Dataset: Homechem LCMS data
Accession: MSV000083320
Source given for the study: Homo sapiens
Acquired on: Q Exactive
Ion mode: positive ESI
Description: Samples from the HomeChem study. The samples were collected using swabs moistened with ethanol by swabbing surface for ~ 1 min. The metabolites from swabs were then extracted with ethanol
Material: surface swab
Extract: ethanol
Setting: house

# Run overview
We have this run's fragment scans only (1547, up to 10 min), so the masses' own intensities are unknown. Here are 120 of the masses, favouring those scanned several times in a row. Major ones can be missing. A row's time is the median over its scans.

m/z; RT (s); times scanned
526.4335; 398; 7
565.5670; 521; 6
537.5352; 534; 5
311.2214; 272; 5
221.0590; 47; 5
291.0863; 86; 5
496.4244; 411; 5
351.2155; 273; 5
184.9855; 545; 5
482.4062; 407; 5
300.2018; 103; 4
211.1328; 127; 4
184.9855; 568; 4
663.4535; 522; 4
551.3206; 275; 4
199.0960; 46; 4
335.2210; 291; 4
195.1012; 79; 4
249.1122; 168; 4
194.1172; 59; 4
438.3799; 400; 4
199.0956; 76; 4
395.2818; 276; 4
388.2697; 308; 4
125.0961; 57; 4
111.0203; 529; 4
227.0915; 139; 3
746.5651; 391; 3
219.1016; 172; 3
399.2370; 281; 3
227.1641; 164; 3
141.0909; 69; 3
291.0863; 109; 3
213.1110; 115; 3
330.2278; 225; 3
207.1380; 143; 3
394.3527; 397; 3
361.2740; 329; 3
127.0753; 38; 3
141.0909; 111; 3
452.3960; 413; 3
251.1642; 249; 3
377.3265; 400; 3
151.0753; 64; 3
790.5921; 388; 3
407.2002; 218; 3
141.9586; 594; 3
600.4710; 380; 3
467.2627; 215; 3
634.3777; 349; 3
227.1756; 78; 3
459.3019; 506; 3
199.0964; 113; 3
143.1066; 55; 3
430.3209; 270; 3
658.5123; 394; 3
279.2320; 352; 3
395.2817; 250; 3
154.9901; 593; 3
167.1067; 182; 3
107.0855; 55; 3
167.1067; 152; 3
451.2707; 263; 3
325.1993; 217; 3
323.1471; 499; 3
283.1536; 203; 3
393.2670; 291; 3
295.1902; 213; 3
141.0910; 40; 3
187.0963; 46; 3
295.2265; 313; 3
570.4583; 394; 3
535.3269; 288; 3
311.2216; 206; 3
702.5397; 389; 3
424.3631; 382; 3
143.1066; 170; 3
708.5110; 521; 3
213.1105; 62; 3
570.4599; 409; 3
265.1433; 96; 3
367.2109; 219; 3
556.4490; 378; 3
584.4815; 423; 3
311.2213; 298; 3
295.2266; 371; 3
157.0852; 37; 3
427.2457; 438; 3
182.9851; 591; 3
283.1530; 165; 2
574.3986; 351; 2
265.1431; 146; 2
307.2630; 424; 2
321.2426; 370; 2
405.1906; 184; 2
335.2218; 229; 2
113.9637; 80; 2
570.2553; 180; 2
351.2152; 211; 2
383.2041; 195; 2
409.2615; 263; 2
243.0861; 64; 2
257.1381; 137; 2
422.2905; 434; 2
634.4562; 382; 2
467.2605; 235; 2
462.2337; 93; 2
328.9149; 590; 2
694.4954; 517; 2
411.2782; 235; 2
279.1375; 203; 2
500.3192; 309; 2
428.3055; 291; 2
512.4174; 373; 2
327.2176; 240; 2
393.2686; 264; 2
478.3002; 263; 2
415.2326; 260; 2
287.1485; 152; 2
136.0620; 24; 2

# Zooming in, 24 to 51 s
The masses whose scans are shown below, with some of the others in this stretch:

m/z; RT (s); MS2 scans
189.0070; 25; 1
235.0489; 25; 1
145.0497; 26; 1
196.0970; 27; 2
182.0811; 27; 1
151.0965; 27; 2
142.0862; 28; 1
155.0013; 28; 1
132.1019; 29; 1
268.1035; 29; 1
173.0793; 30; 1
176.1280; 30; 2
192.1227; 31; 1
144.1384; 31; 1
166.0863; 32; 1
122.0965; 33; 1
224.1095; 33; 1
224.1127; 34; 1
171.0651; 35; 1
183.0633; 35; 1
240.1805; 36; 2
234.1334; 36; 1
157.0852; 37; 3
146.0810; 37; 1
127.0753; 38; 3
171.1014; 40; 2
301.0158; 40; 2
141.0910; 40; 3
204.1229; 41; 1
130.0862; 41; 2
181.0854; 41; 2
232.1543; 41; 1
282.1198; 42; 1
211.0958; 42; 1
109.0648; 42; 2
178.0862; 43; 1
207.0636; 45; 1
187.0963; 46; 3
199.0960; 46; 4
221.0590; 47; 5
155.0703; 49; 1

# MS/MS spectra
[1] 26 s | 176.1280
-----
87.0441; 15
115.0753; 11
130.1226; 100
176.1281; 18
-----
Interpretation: Ion C8H18NO3+, likely [M+H]+ of C8H17NO3; structure open. (p = 0.99). Class: Carboxylic acids and derivatives.
Peaks: 87.0441 C4H7O2+; 115.0753 C6H11O2+; 130.1226 C7H16NO+; 176.1281 precursor

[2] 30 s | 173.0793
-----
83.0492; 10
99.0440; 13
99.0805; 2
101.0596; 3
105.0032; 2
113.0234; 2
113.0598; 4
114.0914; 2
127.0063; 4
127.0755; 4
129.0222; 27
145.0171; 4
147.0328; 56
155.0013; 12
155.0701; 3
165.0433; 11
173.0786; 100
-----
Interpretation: Ion formula probably C6H14NaO4+. Another ion of the same compound would help confirm this.

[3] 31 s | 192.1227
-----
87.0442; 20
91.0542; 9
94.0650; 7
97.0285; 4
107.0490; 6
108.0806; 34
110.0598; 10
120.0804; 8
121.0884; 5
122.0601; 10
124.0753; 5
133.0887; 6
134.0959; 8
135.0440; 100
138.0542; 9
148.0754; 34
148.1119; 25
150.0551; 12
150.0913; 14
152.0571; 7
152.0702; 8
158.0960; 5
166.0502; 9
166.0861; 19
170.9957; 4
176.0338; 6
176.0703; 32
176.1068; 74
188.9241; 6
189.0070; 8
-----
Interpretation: Composition C8H18NO4+; not identified further. A better scan would help confirm this. Some main peaks are unassigned, so the spectrum may be mixed.

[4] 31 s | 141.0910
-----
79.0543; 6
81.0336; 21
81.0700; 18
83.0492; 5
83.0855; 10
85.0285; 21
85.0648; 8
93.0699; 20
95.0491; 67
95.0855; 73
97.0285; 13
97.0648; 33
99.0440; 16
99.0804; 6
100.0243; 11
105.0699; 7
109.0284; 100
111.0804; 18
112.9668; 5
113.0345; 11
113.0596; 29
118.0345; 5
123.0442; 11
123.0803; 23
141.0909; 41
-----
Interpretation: Composition C8H13O2+; not identified further. (p = 0.99).
Peaks: 79.0543 C6H7+; 81.0336 C5H5O+; 81.0700 C6H9+; 83.0492 C5H7O+; 83.0855 C6H11+; 85.0285 C4H5O2+; 85.0648 C5H9O+; 93.0699 C7H9+; 95.0491 C6H7O+; 95.0855 C7H11+; 97.0285 C5H5O2+; 97.0648 C6H9O+; 99.0440 C5H7O2+; 99.0804 C6H11O+; 105.0699 C8H9+; 111.0804 C7H11O+; 113.0596 C6H9O2+; 141.0909 precursor

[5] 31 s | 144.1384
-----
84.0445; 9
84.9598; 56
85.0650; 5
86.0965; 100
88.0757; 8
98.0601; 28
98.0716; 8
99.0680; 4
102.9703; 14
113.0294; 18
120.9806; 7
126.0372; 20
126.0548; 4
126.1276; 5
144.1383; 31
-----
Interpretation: Ion C8H18NO+, likely [M+H]+ of C8H17NO; structure open.

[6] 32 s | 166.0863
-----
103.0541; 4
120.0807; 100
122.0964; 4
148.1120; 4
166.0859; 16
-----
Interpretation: Composition C9H12NO2+; not identified further. (p = 1.00). Class: Carboxylic acids and derivatives.
Peaks: 103.0541 C8H7+; 120.0807 C8H10N+; 122.0964 C8H12N+; 166.0859 precursor

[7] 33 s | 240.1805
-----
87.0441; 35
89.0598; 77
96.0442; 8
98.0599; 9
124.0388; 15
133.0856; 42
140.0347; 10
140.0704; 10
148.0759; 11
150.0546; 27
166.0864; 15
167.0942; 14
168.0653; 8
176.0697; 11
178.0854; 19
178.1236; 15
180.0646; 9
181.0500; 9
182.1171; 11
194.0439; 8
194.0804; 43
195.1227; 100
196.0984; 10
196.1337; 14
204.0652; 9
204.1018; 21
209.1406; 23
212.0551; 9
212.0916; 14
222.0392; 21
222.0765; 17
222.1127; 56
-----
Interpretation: Ion formula probably C10H26NO5+.

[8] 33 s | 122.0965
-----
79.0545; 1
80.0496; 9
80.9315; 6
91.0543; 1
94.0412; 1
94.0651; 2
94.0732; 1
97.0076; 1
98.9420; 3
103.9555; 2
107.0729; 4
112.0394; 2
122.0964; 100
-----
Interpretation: Ion C8H12N+, likely [M+H]+ of C8H11N; structure open. (p = 0.93).
Candidates for C8H11N [M+H]+, with the chance of each: 4-propan-2-ylpyridine, CC(C)c1ccncc1: 0.11; 3-propan-2-ylpyridine, CC(C)c1cccnc1: 0.08; 2-prop-1-enyl-2,3-dihydropyridine, CC=CC1CC=CC=N1: 0.06; other: 0.75
Peaks: 79.0545 C6H7+; 80.0496 C5H6N+; 91.0543 C7H7+; 94.0651 C6H8N+; 107.0729 C7H9N+•; 122.0964 precursor

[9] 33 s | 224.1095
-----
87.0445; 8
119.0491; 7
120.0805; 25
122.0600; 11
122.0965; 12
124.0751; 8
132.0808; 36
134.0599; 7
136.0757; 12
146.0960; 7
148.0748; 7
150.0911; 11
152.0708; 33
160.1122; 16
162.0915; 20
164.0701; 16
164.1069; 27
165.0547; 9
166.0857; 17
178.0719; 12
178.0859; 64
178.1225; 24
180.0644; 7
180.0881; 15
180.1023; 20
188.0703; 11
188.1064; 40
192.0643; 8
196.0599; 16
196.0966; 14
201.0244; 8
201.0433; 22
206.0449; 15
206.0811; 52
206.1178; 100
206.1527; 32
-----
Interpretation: Low-mass fragments fit 164.1069 C10H14NO+, 160.1122 C11H14N+, 146.0960 C10H12N+, 136.0757 C8H10NO+, 132.0808 C9H10N+, 122.0965 C8H12N+, 122.0600 C7H8NO+, 120.0805 C8H10N+. Often a marker: 120.0805 (phenylalanine immonium); isomers are possible.

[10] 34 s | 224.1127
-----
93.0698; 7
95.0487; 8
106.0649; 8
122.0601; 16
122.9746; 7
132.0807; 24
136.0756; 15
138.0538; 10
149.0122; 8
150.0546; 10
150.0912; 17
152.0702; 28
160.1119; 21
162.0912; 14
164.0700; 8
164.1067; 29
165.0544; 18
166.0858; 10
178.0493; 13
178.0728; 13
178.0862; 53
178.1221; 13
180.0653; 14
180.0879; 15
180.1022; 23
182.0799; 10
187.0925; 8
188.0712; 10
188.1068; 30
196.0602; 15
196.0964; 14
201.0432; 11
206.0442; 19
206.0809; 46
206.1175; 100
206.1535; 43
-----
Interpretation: Composition C8H18NO6+; not identified further. A better scan would help confirm this.

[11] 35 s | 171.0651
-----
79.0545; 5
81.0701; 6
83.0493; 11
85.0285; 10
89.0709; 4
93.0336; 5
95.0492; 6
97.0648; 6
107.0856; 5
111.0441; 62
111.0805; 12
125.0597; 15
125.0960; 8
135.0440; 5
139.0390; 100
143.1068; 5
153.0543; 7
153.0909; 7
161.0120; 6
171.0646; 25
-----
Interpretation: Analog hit: 3,4-Dihydroxymandelic acid | O=C(O)C(O)c1ccc(O)c(O)c1 | [M+H-H2O]+ | delta +4.0313 | +H4. 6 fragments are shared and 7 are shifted. That gives C8H11O4+. The scaffold is a hypothesis.
Peaks: 83.0493 C5H7O+; 93.0336 C6H5O+; 95.0492 C6H7O+; 97.0648 C6H9O+; 111.0441 C6H7O2+; 125.0597 C7H9O2+; 139.0390 C7H7O3+; 153.0543 C8H9O3+; 171.0646 precursor

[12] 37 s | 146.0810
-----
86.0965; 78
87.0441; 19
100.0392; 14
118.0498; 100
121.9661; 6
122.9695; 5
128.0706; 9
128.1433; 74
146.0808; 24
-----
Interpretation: Ion C6H12NO3+, likely [M+H]+ of C6H11NO3; structure open. (p = 0.96). Class: Carboxylic acids and derivatives.
Peaks: 87.0441 C4H7O2+; 100.0392 C4H6NO2+; 118.0498 C4H8NO3+; 128.0706 C6H10NO2+; 146.0808 precursor

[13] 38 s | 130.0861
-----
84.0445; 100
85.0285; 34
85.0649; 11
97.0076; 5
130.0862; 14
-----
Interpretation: Composition C6H12NO2+; not identified further. (p = 1.00).
Peaks: 84.0445 C4H6NO+; 85.0285 C4H5O2+; 85.0649 C5H9O+; 130.0862 precursor

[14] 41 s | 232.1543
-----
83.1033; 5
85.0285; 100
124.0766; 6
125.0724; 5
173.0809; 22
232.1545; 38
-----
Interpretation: Composition C11H22NO4+; not identified further. (p = 1.00).
Peaks: 85.0285 C4H5O2+; 124.0766 C7H10NO+; 173.0809 C8H13O4+; 232.1545 precursor

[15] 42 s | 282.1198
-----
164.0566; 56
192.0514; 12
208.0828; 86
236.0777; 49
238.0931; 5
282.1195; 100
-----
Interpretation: Ion C11H16N5O4+, likely [M+H]+ of C11H15N5O4; structure open. (p = 0.95). Class: Imidazopyrimidines.
Peaks: 164.0566 C6H6N5O+; 192.0514 C7H6N5O2+; 208.0828 C8H10N5O2+; 236.0777 C9H10N5O3+; 238.0931 C9H12N5O3+; 282.1195 precursor

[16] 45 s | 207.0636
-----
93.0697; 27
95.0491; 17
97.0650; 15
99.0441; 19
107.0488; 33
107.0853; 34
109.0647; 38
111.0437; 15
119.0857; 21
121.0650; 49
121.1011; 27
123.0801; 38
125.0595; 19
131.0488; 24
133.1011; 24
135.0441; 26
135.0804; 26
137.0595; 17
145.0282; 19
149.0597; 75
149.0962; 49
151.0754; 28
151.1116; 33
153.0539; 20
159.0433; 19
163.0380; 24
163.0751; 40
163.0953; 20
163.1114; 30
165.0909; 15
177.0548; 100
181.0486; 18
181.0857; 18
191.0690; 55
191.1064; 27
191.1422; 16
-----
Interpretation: Ion formula probably C11H11O4+. (p = 0.69).
Peaks: 93.0697 C7H9+; 95.0491 C6H7O+; 99.0441 C5H7O2+; 107.0488 C7H7O+; 107.0853 C8H11+; 109.0647 C7H9O+; 111.0437 C6H7O2+; 119.0857 C9H11+; 121.0650 C8H9O+; 125.0595 C7H9O2+; 131.0488 C9H7O+; 135.0441 C8H7O2+; 137.0595 C8H9O2+; 145.0282 C9H5O2+; 149.0597 C9H9O2+; 151.0754 C9H11O2+; 153.0539 C8H9O3+; 159.0433 C10H7O2+; 163.0380 C9H7O3+; 163.0751 C10H11O2+; 177.0548 C10H9O3+; 181.0486 C9H9O4+

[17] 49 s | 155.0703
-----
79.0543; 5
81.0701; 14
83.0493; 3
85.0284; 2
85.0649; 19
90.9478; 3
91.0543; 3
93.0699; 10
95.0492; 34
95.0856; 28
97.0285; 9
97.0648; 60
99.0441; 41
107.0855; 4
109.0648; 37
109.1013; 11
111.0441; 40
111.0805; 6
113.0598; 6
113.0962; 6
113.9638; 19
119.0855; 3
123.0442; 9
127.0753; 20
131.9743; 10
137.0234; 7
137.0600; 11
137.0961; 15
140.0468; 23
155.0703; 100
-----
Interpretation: Composition C8H11O3+; not identified further. (p = 1.00).
Peaks: 79.0543 C6H7+; 81.0701 C6H9+; 83.0493 C5H7O+; 85.0284 C4H5O2+; 85.0649 C5H9O+; 91.0543 C7H7+; 93.0699 C7H9+; 95.0492 C6H7O+; 97.0285 C5H5O2+; 97.0648 C6H9O+; 99.0441 C5H7O2+; 109.0648 C7H9O+; 111.0441 C6H7O2+; 111.0805 C7H11O+; 113.0598 C6H9O2+; 123.0442 C7H7O2+; 127.0753 C7H11O2+; 137.0600 C8H9O2+; 140.0468 C7H8O3+•; 155.0703 precursor

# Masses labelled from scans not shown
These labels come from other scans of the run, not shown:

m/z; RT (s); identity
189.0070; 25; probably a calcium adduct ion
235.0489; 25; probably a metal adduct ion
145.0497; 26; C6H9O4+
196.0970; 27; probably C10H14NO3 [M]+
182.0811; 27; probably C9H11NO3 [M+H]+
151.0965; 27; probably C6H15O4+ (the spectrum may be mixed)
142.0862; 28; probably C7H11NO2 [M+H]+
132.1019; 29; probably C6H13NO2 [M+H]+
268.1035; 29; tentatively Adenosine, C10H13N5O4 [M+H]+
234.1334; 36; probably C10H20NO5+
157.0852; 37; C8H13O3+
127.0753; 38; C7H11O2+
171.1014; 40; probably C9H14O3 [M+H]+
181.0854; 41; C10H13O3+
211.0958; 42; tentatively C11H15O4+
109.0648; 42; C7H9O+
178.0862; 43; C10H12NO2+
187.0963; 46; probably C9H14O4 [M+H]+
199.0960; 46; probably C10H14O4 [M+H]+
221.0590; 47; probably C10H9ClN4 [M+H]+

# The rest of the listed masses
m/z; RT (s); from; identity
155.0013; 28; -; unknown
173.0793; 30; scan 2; tentatively C6H14NaO4+
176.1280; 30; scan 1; probably C8H17NO3 [M+H]+
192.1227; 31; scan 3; probably C8H18NO4+ (the spectrum may be mixed)
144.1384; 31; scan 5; probably C8H17NO [M+H]+
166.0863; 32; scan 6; C9H12NO2+
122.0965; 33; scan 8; probably C8H11N [M+H]+
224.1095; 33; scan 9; unknown
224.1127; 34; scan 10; probably C8H18NO6+
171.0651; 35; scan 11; C8H11O4+
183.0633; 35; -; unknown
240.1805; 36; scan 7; tentatively C10H26NO5+
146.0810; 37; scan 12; probably C6H11NO3 [M+H]+
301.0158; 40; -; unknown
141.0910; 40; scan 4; C8H13O2+
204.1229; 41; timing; probably [M+NH4]+ of the molecule that gives 187.0963 (C9H14O4)
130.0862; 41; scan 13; C6H12NO2+
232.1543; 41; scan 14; C11H22NO4+
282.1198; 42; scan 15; probably C11H15N5O4 [M+H]+
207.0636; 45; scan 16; tentatively C11H11O4+
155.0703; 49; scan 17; C8H11O3+

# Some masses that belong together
- At 46 s, 2 masses probably come from one molecule, C9H14O4: 187.0963 [M+H]+ and 204.1229 [M+NH4]+.